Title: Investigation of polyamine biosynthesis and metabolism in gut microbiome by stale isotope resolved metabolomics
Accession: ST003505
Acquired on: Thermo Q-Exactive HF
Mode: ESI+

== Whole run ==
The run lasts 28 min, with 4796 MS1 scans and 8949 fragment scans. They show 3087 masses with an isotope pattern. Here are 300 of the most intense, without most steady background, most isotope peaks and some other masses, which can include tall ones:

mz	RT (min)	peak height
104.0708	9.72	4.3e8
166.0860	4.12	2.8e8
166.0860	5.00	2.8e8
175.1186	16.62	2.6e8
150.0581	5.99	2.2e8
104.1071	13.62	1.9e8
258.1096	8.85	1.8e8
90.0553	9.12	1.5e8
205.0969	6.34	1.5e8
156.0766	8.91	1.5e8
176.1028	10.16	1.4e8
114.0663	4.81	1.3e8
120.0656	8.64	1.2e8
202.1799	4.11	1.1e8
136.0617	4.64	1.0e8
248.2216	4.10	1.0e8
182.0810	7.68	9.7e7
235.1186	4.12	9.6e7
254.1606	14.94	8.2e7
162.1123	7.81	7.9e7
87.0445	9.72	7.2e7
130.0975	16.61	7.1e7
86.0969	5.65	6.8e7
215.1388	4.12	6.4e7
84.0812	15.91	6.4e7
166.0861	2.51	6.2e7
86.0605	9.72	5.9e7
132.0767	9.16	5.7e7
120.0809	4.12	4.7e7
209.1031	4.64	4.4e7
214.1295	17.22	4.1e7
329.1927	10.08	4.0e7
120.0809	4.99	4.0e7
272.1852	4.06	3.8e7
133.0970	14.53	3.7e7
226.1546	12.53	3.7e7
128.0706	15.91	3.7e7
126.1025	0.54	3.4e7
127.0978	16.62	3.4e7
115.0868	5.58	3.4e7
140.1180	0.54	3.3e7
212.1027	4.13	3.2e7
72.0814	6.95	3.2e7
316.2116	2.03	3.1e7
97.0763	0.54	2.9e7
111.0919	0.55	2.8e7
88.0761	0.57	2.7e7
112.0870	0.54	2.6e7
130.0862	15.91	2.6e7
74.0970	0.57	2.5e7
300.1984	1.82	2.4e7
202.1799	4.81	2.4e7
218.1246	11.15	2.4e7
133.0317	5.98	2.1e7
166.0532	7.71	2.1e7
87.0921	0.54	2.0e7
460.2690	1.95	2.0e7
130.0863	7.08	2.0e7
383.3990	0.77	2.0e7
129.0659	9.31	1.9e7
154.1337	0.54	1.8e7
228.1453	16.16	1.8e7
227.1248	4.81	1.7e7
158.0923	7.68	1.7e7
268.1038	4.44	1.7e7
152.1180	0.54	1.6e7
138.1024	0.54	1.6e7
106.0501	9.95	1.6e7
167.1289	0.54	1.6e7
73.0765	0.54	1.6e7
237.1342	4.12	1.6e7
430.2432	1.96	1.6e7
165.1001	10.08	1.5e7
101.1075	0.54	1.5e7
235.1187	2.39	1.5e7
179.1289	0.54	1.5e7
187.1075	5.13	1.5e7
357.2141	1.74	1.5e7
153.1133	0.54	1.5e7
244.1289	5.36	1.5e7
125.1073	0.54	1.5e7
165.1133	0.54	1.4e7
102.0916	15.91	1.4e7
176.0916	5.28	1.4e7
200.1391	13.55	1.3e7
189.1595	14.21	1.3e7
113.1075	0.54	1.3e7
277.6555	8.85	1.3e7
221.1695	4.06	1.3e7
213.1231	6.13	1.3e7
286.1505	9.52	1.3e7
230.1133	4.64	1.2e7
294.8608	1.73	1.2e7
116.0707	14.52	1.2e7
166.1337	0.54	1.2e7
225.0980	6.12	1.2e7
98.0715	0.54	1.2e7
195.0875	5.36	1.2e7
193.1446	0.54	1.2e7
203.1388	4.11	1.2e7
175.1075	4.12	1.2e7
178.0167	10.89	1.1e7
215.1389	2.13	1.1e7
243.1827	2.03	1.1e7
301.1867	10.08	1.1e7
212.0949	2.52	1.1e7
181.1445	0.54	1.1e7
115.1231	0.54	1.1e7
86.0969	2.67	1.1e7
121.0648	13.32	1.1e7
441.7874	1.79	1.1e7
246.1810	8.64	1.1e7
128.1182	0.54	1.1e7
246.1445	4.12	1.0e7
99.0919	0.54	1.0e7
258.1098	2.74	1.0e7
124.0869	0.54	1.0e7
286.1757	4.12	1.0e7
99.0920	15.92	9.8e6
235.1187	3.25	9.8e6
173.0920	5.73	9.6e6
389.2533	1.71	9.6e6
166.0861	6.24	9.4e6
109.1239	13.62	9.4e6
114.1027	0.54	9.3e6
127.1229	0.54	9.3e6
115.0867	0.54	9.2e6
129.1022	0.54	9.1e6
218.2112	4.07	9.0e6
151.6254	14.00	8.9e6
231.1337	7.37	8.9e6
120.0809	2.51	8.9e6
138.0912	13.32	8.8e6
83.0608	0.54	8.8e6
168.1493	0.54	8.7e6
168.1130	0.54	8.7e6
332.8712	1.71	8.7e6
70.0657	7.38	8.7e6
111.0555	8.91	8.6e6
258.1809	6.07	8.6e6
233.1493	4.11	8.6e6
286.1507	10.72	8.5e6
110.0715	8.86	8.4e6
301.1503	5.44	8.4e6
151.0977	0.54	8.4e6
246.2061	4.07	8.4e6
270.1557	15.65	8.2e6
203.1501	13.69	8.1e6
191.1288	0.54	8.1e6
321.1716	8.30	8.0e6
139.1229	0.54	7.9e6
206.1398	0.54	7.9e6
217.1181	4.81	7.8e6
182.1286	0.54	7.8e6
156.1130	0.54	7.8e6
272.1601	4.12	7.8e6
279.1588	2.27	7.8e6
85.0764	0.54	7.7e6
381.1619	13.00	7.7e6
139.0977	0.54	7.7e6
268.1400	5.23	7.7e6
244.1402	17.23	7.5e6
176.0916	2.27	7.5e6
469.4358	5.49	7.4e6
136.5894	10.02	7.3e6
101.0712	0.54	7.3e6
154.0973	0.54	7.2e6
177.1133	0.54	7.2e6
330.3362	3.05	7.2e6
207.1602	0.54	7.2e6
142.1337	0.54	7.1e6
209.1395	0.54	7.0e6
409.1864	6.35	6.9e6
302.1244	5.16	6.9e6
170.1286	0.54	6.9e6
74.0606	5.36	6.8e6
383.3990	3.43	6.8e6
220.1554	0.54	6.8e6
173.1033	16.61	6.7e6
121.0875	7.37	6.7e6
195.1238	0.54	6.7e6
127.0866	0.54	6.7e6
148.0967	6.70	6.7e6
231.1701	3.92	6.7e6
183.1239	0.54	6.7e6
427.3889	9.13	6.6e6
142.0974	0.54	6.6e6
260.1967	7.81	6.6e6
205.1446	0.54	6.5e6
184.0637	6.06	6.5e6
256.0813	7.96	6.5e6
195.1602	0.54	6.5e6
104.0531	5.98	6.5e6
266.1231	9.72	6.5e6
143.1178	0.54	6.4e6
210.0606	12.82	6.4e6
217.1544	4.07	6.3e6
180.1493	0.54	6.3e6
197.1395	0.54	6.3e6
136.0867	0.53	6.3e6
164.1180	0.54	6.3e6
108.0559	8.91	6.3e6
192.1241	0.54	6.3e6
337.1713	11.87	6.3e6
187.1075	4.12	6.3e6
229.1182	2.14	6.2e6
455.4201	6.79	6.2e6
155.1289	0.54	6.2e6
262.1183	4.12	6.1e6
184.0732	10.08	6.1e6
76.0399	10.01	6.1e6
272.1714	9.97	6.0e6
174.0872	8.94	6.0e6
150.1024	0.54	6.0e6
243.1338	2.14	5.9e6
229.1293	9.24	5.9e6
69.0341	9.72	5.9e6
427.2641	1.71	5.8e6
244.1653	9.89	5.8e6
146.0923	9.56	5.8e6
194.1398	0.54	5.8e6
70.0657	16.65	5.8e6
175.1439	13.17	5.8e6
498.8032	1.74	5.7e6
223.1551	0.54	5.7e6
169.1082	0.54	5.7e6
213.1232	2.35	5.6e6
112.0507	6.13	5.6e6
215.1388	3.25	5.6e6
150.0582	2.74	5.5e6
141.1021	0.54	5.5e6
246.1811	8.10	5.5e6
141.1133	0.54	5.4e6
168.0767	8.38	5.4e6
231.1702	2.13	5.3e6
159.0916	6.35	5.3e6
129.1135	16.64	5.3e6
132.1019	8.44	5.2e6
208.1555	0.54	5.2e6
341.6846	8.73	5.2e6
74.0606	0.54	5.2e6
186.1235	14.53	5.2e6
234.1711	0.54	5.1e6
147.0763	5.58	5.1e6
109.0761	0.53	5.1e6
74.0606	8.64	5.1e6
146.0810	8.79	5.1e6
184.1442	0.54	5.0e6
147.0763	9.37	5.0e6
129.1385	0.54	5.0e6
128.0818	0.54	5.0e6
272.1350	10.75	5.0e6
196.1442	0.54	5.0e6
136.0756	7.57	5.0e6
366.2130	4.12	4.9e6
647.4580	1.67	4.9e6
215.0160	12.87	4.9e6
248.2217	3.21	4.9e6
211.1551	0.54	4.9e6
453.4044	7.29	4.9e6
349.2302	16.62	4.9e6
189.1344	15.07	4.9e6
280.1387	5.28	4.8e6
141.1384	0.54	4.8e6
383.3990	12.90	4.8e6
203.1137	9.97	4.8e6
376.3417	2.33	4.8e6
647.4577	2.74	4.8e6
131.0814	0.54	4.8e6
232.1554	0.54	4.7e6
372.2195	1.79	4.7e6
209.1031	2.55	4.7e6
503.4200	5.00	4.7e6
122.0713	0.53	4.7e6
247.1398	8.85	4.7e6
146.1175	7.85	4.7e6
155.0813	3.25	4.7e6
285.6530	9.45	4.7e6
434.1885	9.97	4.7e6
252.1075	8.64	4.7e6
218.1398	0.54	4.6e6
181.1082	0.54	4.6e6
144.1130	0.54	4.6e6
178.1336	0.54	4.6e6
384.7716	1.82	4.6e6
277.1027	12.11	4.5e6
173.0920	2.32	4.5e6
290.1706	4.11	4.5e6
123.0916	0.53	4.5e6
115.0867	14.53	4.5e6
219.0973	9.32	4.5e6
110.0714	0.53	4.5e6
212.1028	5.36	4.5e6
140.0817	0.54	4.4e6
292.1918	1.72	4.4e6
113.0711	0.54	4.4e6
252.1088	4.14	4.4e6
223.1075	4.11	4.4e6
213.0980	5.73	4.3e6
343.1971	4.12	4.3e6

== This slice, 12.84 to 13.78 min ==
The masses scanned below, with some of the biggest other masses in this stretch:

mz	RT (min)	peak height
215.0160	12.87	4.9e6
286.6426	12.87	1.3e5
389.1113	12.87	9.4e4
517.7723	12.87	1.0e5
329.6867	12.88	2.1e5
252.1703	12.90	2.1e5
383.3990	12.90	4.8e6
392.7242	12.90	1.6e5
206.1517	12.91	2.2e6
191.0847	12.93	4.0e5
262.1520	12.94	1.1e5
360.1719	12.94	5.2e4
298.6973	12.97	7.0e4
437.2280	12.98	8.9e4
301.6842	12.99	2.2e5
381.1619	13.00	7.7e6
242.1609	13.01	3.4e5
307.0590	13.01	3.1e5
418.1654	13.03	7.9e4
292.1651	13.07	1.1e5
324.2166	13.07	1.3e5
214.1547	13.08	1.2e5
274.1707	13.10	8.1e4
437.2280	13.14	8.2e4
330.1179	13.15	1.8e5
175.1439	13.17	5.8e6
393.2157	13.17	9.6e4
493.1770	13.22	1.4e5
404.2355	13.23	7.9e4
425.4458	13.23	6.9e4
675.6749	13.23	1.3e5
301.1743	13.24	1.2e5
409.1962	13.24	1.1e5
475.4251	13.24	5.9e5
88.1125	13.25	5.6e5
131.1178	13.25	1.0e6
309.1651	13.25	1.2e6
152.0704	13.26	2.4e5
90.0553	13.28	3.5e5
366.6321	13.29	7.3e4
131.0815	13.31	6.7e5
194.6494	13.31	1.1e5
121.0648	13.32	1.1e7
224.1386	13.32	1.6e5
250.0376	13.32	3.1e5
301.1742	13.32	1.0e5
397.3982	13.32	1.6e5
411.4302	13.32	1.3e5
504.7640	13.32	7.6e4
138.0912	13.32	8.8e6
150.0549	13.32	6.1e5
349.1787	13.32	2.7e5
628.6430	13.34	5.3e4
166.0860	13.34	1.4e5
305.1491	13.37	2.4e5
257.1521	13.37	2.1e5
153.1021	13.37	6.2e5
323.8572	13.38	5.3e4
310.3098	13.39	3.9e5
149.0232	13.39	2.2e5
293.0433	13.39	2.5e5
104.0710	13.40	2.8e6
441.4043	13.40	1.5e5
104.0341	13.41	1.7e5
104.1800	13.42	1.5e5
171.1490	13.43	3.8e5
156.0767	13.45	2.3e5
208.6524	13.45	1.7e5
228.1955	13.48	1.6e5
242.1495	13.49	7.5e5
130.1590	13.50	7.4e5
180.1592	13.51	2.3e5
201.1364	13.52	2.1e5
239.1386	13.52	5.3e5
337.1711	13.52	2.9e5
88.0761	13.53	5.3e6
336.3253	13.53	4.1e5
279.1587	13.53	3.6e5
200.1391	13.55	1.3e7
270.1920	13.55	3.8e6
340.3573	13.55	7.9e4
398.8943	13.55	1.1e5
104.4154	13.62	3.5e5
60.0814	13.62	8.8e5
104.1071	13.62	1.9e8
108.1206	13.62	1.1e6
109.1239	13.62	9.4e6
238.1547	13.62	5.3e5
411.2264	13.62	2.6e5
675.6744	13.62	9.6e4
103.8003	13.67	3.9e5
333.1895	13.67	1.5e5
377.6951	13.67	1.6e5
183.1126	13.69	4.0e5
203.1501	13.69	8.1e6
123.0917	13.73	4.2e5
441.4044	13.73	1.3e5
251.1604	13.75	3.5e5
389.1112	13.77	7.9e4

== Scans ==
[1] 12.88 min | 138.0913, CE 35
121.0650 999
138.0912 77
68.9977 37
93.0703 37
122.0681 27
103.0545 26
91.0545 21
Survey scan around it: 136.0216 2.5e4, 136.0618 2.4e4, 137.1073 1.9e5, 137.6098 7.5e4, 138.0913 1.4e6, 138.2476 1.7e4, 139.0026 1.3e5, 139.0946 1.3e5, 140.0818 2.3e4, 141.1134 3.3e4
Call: The ion is C8H12NO+. Estimated probability 1.00. Class: Benzene and substituted derivatives.
Fragment ions: 138.0912 C8H12NO+ precursor; 121.0650 C8H9O+ (NH3 lost)

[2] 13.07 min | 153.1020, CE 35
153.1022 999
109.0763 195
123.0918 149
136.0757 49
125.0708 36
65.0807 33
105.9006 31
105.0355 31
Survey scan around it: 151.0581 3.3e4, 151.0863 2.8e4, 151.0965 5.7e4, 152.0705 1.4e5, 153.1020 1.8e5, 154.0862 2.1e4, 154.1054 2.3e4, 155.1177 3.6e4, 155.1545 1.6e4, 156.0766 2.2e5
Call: The ion is C8H13N2O+. Estimated probability 1.00.
Fragment ions: 153.1022 C8H13N2O+ precursor; 136.0757 C8H10NO+ (NH3 lost); 125.0708 C6H9N2O+ (C2H4 lost); 123.0918 C7H11N2+ (CH2O lost); 109.0763 C6H9N2+ (C2H4O lost)

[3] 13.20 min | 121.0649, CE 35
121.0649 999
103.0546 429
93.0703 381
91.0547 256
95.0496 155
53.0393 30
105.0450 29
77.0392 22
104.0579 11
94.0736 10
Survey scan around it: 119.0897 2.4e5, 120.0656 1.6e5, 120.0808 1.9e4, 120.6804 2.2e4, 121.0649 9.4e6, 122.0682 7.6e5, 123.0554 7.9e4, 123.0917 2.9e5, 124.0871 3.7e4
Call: This mass peaks at the same time as that of scan 1, which has this ion among its fragments, so it may be a piece broken off in the ion source. From this scan alone: The ion is C8H9O+. Estimated probability 1.00.
Fragment ions: 121.0649 C8H9O+ precursor; 103.0546 C8H7+ (H2O lost); 95.0496 C6H7O+ (C2H2 lost); 93.0703 C7H9+ (CO lost); 91.0547 C7H7+ (CH2O lost); 77.0392 C6H5+ (C2H4O lost); 53.0393 C4H5+ (C4H4O lost)

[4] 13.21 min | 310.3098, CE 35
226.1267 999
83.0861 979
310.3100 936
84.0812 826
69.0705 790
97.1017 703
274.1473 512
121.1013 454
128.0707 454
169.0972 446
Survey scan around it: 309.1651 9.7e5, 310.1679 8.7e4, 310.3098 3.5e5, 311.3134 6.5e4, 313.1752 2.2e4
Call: The ion is C20H40NO+. Estimated probability 0.99.
Fragment ions: 310.3100 C20H40NO+ precursor; 121.1013 C9H13+; 97.1017 C7H13+; 84.0812 C5H10N+; 83.0861 C6H11+; 69.0705 C5H9+

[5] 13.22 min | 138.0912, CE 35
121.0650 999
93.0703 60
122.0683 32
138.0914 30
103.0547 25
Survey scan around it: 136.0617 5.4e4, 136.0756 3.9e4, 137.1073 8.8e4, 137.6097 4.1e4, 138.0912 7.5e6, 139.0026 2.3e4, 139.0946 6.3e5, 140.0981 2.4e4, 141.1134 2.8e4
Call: The ion is C8H12NO+. Estimated probability 1.00.
Fragment ions: 138.0914 C8H12NO+ precursor; 121.0650 C8H9O+ (NH3 lost); 93.0703 C7H9+ (CH3NO lost)

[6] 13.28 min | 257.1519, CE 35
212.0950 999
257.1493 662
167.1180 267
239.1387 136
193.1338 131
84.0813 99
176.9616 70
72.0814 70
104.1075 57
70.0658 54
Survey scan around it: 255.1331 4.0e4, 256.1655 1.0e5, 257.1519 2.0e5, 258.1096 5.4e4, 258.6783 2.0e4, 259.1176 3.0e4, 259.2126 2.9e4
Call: Precursor loses C2H7N to 212.0950. Low-mass fragments fit 104.1075 C5H14NO+, 84.0813 C5H10N+, 72.0814 C4H10N+, 70.0658 C4H8N+. No confident formula. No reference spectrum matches.

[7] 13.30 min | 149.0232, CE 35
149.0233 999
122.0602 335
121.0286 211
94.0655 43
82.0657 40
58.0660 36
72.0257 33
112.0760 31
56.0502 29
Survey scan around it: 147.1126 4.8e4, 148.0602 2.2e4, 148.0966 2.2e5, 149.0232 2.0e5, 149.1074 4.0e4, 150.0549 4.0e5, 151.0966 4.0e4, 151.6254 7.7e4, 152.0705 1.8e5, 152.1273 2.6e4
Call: The ion is C8H5O3+. A better scan would help confirm this.

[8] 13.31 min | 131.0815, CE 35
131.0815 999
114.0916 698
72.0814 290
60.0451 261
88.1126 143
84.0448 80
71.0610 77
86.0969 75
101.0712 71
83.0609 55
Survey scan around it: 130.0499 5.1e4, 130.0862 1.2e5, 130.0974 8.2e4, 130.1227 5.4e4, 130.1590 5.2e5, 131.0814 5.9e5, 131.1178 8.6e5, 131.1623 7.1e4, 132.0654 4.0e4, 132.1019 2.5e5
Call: Likely formula C5H10N2O2 ([M+H]+, ion C5H11N2O2+). The spectrum may be mixed.

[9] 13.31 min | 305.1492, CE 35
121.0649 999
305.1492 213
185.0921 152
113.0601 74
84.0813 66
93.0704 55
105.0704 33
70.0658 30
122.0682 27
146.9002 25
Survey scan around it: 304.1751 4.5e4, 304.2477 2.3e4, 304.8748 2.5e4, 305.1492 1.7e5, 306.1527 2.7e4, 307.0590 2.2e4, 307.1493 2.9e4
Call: Best ion formula, uncertain: C16H21N2O4+. Estimated probability 0.57.
Fragment ions: 305.1492 C16H21N2O4+ precursor; 185.0921 C8H13N2O3+; 121.0649 C8H9O+; 113.0601 C6H9O2+; 93.0704 C7H9+; 84.0813 C5H10N+

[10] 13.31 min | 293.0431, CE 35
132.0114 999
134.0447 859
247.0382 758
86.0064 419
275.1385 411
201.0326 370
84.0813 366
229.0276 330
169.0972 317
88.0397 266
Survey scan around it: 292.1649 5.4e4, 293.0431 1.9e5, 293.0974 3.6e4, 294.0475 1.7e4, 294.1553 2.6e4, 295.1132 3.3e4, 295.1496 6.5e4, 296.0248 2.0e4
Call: Likely formula C9H12N2O7S ([M+H]+, ion C9H13N2O7S+). Estimated probability 0.99. Class: Carboxylic acids and derivatives.
Fragment ions: 247.0382 C8H11N2O5S+ (CH2O2 lost); 229.0276 C8H9N2O4S+ (CH2O2 + H2O lost); 201.0326 C7H9N2O3S+ (C2H4O4 lost); 169.0972 C8H13N2O2+; 134.0447 C4H8NO4+; 132.0114 C4H6NO2S+; 88.0397 C3H6NO2+; 86.0064 C3H4NS+; 84.0813 C5H10N+
Ranked candidates for C9H12N2O7S [M+H]+: O=C(O)CC(NC(=O)C1CSC(C(=O)O)N1)C(=O)O (in silico) 0.20; not listed 0.80

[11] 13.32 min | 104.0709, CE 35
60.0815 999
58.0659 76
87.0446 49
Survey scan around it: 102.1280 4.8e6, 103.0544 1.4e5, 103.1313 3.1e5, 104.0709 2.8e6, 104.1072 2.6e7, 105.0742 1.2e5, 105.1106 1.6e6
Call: Likely formula C4H9NO2 ([M+H]+, ion C4H10NO2+). Estimated probability 0.74. The spectrum may be mixed.
Fragment ions: 87.0446 C4H7O2+ (NH3 lost); 60.0815 C3H10N+ (CO2 lost); 58.0659 C3H8N+ (CH2O2 lost)

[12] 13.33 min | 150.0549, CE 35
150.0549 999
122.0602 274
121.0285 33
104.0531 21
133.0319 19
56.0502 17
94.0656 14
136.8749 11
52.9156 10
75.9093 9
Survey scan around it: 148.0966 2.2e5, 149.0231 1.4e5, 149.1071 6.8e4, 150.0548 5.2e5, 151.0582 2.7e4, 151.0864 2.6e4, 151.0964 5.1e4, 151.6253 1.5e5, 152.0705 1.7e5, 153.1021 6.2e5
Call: The ion is C8H8NO2+. Estimated probability 0.99.
Fragment ions: 150.0549 C8H8NO2+ precursor; 122.0602 C7H8NO+ (CO lost); 121.0285 C7H5O2+ (CH3N lost); 94.0656 C6H8N+ (C2O2 lost)

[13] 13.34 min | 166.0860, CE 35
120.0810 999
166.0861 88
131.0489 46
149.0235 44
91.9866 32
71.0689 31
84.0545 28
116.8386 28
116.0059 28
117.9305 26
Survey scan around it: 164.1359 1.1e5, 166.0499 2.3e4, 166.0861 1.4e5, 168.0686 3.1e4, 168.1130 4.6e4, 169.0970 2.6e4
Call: Likely formula C9H11NO2 ([M+H]+, ion C9H12NO2+). A better scan would help confirm this. Estimated probability 0.84.
Fragment ions: 166.0861 C9H12NO2+ precursor; 131.0489 C9H7O+ (H2O + NH3 lost); 120.0810 C8H10N+ (CH2O2 lost)
Ranked candidates for C9H11NO2 [M+H]+: Phenylalanine, NC(Cc1ccccc1)C(=O)O 0.31; not listed 0.69

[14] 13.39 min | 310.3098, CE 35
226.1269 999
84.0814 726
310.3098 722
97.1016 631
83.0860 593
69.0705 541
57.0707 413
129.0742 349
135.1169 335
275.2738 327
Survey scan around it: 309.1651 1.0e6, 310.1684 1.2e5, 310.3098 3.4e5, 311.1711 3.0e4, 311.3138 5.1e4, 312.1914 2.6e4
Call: The ion is C20H40NO+. Estimated probability 0.99.
Fragment ions: 310.3098 C20H40NO+ precursor; 275.2738 C20H35+ (H2O + NH3 lost); 135.1169 C10H15+; 97.1016 C7H13+; 84.0814 C5H10N+; 83.0860 C6H11+; 69.0705 C5H9+; 57.0707 C4H9+

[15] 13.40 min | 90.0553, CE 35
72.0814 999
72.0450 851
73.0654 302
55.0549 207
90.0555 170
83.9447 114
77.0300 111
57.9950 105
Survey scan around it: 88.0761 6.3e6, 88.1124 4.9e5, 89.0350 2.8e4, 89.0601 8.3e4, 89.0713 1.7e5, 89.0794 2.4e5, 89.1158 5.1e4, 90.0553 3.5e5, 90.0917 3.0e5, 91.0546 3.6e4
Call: Likely formula C3H7NO2 ([M+H]+, ion C3H8NO2+).

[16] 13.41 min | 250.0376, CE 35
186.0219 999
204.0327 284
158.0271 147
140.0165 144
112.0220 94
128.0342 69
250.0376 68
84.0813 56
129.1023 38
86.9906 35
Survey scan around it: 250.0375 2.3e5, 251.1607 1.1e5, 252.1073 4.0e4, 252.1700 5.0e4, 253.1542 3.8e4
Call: Likely formula C8H11NO6S ([M+H]+, ion C8H12NO6S+). Estimated probability 0.86. Class: Carboxylic acids and derivatives.
Fragment ions: 250.0376 C8H12NO6S+ precursor; 204.0327 C7H10NO4S+ (CH2O2 lost); 186.0219 C7H8NO3S+ (CH2O2 + H2O lost); 158.0271 C6H8NO2S+ (C2H4O4 lost); 140.0165 C6H6NOS+; 128.0342 C5H6NO3+; 112.0220 C5H6NS+; 84.0813 C5H10N+
Ranked candidates for C8H11NO6S [M+H]+: 2-(2-carboxyethyl)-1,3-thiazolidine-2,4-dicarboxylic acid, O=C(O)CCC1(C(=O)O)NC(C(=O)O)CS1 0.37; not listed 0.63

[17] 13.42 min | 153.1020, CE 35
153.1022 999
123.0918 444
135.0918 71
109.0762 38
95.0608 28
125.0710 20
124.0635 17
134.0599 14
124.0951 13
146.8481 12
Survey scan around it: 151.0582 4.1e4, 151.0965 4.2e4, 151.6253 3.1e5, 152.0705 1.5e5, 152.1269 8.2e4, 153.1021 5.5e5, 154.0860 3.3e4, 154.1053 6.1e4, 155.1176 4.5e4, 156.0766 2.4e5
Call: The ion is C8H13N2O+. Estimated probability 1.00.
Fragment ions: 153.1022 C8H13N2O+ precursor; 135.0918 C8H11N2+ (H2O lost); 125.0710 C6H9N2O+ (C2H4 lost); 123.0918 C7H11N2+ (CH2O lost); 109.0762 C6H9N2+ (C2H4O lost); 95.0608 C5H7N2+ (C3H6O lost)

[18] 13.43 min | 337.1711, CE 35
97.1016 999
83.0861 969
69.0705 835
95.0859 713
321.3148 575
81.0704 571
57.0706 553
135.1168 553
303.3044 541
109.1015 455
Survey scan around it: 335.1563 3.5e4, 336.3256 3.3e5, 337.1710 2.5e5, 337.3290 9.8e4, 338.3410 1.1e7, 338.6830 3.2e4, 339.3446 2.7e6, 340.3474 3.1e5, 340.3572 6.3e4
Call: Low-mass fragments fit 135.1168 C10H15+, 109.1015 C8H13+, 97.1016 C7H13+, 95.0859 C7H11+, 83.0861 C6H11+, 81.0704 C6H9+, 69.0705 C5H9+, 57.0706 C4H9+. Candidate ion formulas, none certain: C12H25N4O7+, score 0.36. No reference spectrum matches.

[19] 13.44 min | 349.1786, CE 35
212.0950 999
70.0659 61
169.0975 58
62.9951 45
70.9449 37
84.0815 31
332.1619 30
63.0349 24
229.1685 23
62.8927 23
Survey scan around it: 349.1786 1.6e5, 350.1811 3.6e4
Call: Low-mass fragments fit 169.0975 C8H13N2O2+, 70.0659 C4H8N+. Candidate ion formulas, none certain: C15H29N2O5S+, score 0.15. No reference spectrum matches.

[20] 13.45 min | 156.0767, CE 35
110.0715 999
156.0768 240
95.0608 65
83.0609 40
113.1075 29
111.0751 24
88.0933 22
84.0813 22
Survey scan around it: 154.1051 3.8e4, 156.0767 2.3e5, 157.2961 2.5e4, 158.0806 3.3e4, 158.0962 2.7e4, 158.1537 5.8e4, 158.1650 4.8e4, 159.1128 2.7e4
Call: [M+H]+ of C6H9N3O2, probably histidine, NC(Cc1c[nH]cn1)C(=O)O. Estimated probability 0.90.
Fragment ions: 156.0768 C6H10N3O2+ precursor; 110.0715 C5H8N3+ histidine immonium; 95.0608 C5H7N2+ (CH3NO2 lost); 83.0609 C4H7N2+ from *Cc1c[nH]cn1
Ranked candidates for C6H9N3O2 [M+H]+: histidine, NC(Cc1c[nH]cn1)C(=O)O 0.90; not listed 0.10

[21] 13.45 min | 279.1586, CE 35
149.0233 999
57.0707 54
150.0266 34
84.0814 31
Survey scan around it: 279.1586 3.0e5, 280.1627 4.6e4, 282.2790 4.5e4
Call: Likely formula C16H22O4 ([M+H]+, ion C16H23O4+). Estimated probability 0.98.
Fragment ions: 149.0233 C8H5O3+; 57.0707 C4H9+

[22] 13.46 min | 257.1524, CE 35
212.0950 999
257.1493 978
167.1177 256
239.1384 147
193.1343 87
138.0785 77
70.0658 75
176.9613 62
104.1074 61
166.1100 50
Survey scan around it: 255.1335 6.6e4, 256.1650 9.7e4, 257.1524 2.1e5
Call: Precursor loses C2H7N to 212.0950. Low-mass fragments fit 104.1074 C5H14NO+, 70.0658 C4H8N+. No confident formula. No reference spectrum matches.

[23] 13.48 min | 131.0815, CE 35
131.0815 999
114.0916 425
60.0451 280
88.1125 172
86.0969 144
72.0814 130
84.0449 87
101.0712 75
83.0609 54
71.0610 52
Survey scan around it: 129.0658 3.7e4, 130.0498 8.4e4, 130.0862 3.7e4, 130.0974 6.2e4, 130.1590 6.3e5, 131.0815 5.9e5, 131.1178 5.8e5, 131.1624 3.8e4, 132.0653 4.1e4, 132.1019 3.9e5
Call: Likely formula C5H10N2O2 ([M+H]+, ion C5H11N2O2+). The spectrum may be mixed.

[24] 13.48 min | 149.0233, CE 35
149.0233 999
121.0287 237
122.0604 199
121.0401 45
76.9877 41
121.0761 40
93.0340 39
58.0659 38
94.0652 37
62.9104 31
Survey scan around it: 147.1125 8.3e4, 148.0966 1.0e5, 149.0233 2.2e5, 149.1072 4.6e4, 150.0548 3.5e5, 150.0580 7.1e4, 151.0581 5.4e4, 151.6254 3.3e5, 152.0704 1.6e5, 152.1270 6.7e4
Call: The ion is C8H5O3+. May be an in-source fragment.

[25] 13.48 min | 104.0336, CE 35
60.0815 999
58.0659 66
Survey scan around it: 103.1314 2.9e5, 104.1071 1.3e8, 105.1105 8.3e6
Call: Best ion formula, uncertain: C3H6NO3+. The spectrum may be mixed.

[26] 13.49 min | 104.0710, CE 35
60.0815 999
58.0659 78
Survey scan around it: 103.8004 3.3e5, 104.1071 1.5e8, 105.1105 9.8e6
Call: Likely formula C4H9NO2 ([M+H]+, ion C4H10NO2+). Estimated probability 0.74. The spectrum may be mixed.
Fragment ions: 60.0815 C3H10N+ (CO2 lost); 58.0659 C3H8N+ (CH2O2 lost)

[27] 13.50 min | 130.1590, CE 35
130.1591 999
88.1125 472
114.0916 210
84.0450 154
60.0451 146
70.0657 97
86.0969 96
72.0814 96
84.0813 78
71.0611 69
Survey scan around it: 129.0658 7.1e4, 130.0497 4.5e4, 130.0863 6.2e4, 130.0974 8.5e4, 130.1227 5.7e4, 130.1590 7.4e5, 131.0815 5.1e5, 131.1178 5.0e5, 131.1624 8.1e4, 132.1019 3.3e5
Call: The ion is C8H20N+.

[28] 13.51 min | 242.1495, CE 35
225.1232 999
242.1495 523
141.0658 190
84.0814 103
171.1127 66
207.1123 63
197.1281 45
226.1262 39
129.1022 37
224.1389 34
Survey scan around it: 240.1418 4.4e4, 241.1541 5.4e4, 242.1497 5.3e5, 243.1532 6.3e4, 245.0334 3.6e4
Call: Likely formula C11H19N3O3 ([M+H]+, ion C11H20N3O3+). Estimated probability 0.74. Class: Carboxylic acids and derivatives.
Fragment ions: 242.1495 C11H20N3O3+ precursor; 225.1232 C11H17N2O3+ (NH3 lost); 197.1281 C10H17N2O2+ (CH3NO lost); 171.1127 C8H15N2O2+ (C3H5NO lost); 141.0658 C6H9N2O2+; 84.0814 C5H10N+
Ranked candidates for C11H19N3O3 [M+H]+: CC(C)CC1NC(=O)C(CCC(N)=O)NC1=O 0.14; NCCCCC1NC(=O)C2CC(O)CN2C1=O (in silico) 0.13; not listed 0.73

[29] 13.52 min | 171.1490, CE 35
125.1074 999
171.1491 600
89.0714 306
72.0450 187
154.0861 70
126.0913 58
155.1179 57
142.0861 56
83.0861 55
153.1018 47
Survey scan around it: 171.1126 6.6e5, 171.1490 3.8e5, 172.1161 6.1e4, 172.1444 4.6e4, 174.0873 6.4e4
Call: Likely formula C9H18N2O ([M+H]+, ion C9H19N2O+). Estimated probability 0.80. The spectrum may be mixed.
Fragment ions: 171.1491 C9H19N2O+ precursor; 155.1179 C8H15N2O+ (CH4 lost); 126.0913 C7H12NO+ (C2H7N lost); 125.1074 C7H13N2+ (C2H6O lost); 89.0714 C3H9N2O+ (C6H10 lost); 83.0861 C6H11+ (C3H8N2O lost); 72.0450 C3H6NO+ (C6H13N lost)

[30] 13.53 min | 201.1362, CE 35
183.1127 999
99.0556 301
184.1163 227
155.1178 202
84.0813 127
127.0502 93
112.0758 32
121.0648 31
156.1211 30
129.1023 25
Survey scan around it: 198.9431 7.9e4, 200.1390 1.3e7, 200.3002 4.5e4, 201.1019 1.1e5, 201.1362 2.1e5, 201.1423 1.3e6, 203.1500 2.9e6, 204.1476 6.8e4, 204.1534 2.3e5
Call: Low-mass fragments fit 127.0502 C5H7N2O2+, 99.0556 C4H7N2O+, 84.0813 C5H10N+. No confident formula. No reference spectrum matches. The spectrum may be mixed.

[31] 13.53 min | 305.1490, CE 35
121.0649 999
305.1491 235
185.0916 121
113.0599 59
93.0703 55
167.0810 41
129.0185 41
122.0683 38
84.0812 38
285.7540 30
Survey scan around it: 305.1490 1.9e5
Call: Best ion formula, uncertain: C16H21N2O4+. Estimated probability 0.57.
Fragment ions: 305.1491 C16H21N2O4+ precursor; 185.0916 C8H13N2O3+; 167.0810 C8H11N2O2+; 129.0185 C5H5O4+; 121.0649 C8H9O+; 113.0599 C6H9O2+; 93.0703 C7H9+

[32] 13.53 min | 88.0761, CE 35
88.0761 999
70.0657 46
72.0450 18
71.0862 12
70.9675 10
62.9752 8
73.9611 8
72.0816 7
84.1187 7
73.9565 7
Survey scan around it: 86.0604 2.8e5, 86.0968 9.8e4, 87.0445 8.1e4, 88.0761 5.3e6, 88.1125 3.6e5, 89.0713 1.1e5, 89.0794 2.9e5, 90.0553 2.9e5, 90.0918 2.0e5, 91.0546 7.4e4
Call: Precursor loses H2O to 70.0657. Candidate ion formulas, none certain: C4H10NO+, score 0.57. If right, neutral C4H9NO, [M+H]+. Under C4H10NO+: fragment formulas: 72.0450 C3H6NO+, 70.0657 C4H8N+. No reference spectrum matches.

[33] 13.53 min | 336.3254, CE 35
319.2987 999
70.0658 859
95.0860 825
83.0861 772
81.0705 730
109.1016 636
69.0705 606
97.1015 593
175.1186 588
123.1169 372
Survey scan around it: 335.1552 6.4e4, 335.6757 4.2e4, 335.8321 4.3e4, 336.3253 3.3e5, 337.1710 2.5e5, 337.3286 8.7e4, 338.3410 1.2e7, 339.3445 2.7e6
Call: The ion is C22H42NO+. Estimated probability 0.94.
Fragment ions: 123.1169 C9H15+; 109.1016 C8H13+; 97.1015 C7H13+; 95.0860 C7H11+; 83.0861 C6H11+; 81.0705 C6H9+; 70.0658 C4H8N+; 69.0705 C5H9+

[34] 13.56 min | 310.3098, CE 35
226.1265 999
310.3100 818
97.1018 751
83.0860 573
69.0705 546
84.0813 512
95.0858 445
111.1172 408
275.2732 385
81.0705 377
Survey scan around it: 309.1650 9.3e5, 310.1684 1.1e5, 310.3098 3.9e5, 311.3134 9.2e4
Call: The ion is C20H40NO+. Estimated probability 0.99.
Fragment ions: 310.3100 C20H40NO+ precursor; 275.2732 C20H35+ (H2O + NH3 lost); 111.1172 C8H15+; 97.1018 C7H13+; 95.0858 C7H11+; 84.0813 C5H10N+; 83.0860 C6H11+; 81.0705 C6H9+; 69.0705 C5H9+

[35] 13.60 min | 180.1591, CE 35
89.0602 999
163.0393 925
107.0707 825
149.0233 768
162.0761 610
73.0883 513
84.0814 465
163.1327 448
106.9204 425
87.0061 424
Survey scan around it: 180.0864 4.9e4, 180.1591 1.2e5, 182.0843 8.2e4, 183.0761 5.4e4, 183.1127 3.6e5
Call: Best ion formula, uncertain: C8H22NO3+. Some main peaks are unassigned, so the spectrum may be mixed.

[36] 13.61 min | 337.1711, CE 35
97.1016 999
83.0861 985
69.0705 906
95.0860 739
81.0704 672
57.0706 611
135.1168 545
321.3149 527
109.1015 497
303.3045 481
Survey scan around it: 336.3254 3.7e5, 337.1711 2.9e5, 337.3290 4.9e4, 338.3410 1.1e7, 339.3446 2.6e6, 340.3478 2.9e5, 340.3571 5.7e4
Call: Low-mass fragments fit 135.1168 C10H15+, 109.1015 C8H13+, 97.1016 C7H13+, 95.0860 C7H11+, 83.0861 C6H11+, 81.0704 C6H9+, 69.0705 C5H9+, 57.0706 C4H9+. Candidate ion formulas, none certain: C12H25N4O7+, score 0.37. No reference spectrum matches.

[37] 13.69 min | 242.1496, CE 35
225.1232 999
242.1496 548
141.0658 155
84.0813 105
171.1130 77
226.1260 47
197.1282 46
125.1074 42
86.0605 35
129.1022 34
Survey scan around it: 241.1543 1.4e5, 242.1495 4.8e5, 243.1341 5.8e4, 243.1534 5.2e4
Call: Likely formula C11H19N3O3 ([M+H]+, ion C11H20N3O3+). Estimated probability 0.74. Class: Carboxylic acids and derivatives.
Fragment ions: 242.1496 C11H20N3O3+ precursor; 225.1232 C11H17N2O3+ (NH3 lost); 197.1282 C10H17N2O2+ (CH3NO lost); 171.1130 C8H15N2O2+ (C3H5NO lost); 141.0658 C6H9N2O2+; 125.1074 C7H13N2+; 84.0813 C5H10N+
Ranked candidates for C11H19N3O3 [M+H]+: CC(C)CC1NC(=O)C(CCC(N)=O)NC1=O 0.14; NCCCCC1NC(=O)C2CC(O)CN2C1=O (in silico) 0.13; not listed 0.73

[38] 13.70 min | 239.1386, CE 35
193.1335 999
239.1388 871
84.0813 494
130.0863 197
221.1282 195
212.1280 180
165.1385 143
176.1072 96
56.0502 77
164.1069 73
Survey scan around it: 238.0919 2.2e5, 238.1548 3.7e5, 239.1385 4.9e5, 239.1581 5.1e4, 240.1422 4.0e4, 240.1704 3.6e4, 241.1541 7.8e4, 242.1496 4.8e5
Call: The ion is C12H19N2O3+. Estimated probability 0.99. Class: Carboxylic acids and derivatives.
Fragment ions: 239.1388 C12H19N2O3+ precursor; 221.1282 C12H17N2O2+ (H2O lost); 212.1280 C11H18NO3+ (HCN lost); 193.1335 C11H17N2O+ (CH2O2 lost); 176.1072 C11H14NO+ (CH5NO2 lost); 165.1385 C10H17N2+ (C2H2O3 lost); 164.1069 C10H14NO+ (C2H5NO2 lost); 130.0863 C6H12NO2+; 84.0813 C5H10N+; 56.0502 C3H6N+

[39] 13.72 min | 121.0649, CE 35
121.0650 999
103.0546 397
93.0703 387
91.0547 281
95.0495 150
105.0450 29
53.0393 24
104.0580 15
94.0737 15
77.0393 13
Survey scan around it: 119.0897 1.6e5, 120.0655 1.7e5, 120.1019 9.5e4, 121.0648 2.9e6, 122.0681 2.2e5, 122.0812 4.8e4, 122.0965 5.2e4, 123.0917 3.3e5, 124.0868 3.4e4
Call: This mass peaks at the same time as that of scan 1, whose fragments include this mass, so it may be a piece broken off in the ion source. Without that clue: The ion is C8H9O+. Estimated probability 1.00.
Fragment ions: 121.0650 C8H9O+ precursor; 103.0546 C8H7+ (H2O lost); 95.0495 C6H7O+ (C2H2 lost); 93.0703 C7H9+ (CO lost); 91.0547 C7H7+ (CH2O lost); 53.0393 C4H5+ (C4H4O lost)

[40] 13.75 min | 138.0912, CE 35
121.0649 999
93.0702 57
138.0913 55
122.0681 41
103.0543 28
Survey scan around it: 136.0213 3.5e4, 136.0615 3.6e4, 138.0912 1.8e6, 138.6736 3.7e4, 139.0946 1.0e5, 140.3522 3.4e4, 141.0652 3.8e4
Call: The ion is C8H12NO+. Estimated probability 1.00.
Fragment ions: 138.0913 C8H12NO+ precursor; 121.0649 C8H9O+ (NH3 lost); 93.0702 C7H9+ (CH3NO lost)

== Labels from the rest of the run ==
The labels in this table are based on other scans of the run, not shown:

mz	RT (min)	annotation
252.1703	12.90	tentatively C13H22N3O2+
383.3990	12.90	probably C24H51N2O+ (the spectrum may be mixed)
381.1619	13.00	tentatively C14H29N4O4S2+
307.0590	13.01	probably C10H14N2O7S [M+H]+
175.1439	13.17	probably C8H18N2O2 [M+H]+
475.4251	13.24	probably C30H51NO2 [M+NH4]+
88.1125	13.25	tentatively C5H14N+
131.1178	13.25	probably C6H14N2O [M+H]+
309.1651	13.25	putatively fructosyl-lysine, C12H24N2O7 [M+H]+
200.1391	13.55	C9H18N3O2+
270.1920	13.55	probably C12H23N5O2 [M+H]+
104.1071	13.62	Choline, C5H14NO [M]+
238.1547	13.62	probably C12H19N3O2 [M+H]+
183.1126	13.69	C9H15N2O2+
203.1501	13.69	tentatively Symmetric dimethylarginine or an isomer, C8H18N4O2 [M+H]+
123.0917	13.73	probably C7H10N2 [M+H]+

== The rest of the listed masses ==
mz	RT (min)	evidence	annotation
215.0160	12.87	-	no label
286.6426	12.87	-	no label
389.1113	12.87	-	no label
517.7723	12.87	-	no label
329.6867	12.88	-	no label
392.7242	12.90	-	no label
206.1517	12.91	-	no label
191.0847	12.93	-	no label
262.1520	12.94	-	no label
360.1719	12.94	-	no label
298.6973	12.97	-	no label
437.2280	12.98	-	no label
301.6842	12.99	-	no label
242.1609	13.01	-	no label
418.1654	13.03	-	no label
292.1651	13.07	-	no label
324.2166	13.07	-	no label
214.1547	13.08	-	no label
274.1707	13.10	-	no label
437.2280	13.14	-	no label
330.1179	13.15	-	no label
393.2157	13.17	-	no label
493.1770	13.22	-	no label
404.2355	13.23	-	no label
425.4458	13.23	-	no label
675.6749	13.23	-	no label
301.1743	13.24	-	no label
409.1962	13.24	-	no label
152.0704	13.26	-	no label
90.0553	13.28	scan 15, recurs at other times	probably C3H7NO2 [M+H]+ (perhaps background, or a peak's tail)
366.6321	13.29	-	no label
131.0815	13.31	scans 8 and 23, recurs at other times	probably C5H10N2O2 [M+H]+ (the spectrum may be mixed) (perhaps background, or a peak's tail)
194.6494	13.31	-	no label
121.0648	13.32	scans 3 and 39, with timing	C8H9O+, probably an in-source fragment of the molecule that gives 138.0912 (C8H12NO+)
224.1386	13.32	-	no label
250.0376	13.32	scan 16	probably C8H11NO6S [M+H]+
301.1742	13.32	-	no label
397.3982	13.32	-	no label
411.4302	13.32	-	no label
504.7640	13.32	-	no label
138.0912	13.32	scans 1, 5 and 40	C8H12NO+
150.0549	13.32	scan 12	C8H8NO2+
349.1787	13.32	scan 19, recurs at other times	no label (perhaps background, or a peak's tail)
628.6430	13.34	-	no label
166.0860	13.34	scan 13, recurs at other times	probably C9H11NO2 [M+H]+ (perhaps background, or a peak's tail)
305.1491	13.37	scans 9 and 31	tentatively C16H21N2O4+
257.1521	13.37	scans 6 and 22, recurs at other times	no label (perhaps background, or a peak's tail)
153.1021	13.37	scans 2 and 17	C8H13N2O+
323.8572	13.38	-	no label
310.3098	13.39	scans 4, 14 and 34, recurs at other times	C20H40NO+ (perhaps background, or a peak's tail)
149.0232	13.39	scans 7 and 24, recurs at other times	probably C8H5O3+ (perhaps background, or a peak's tail)
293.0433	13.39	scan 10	probably C9H12N2O7S [M+H]+
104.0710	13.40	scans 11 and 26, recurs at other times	probably C4H9NO2 [M+H]+ (the spectrum may be mixed) (perhaps background, or a peak's tail)
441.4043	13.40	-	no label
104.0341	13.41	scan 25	tentatively C3H6NO3+ (the spectrum may be mixed)
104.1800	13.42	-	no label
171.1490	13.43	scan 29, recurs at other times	probably C9H18N2O [M+H]+ (the spectrum may be mixed) (perhaps background, or a peak's tail)
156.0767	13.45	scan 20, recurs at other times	likely histidine, C6H9N3O2 [M+H]+ (perhaps background, or a peak's tail)
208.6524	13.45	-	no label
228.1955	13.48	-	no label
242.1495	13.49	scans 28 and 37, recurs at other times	probably C11H19N3O3 [M+H]+ (perhaps background, or a peak's tail)
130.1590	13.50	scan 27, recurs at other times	probably C8H20N+ (perhaps background, or a peak's tail)
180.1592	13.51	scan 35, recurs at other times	tentatively C8H22NO3+ (the spectrum may be mixed) (perhaps background, or a peak's tail)
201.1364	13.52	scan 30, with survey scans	probably an isotope peak of 200.1391
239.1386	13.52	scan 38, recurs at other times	C12H19N2O3+ (perhaps background, or a peak's tail)
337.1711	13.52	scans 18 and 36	no label
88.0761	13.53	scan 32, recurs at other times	no label (perhaps background, or a peak's tail)
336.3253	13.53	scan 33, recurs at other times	C22H42NO+ (perhaps background, or a peak's tail)
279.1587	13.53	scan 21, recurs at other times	probably C16H22O4 [M+H]+ (perhaps background, or a peak's tail)
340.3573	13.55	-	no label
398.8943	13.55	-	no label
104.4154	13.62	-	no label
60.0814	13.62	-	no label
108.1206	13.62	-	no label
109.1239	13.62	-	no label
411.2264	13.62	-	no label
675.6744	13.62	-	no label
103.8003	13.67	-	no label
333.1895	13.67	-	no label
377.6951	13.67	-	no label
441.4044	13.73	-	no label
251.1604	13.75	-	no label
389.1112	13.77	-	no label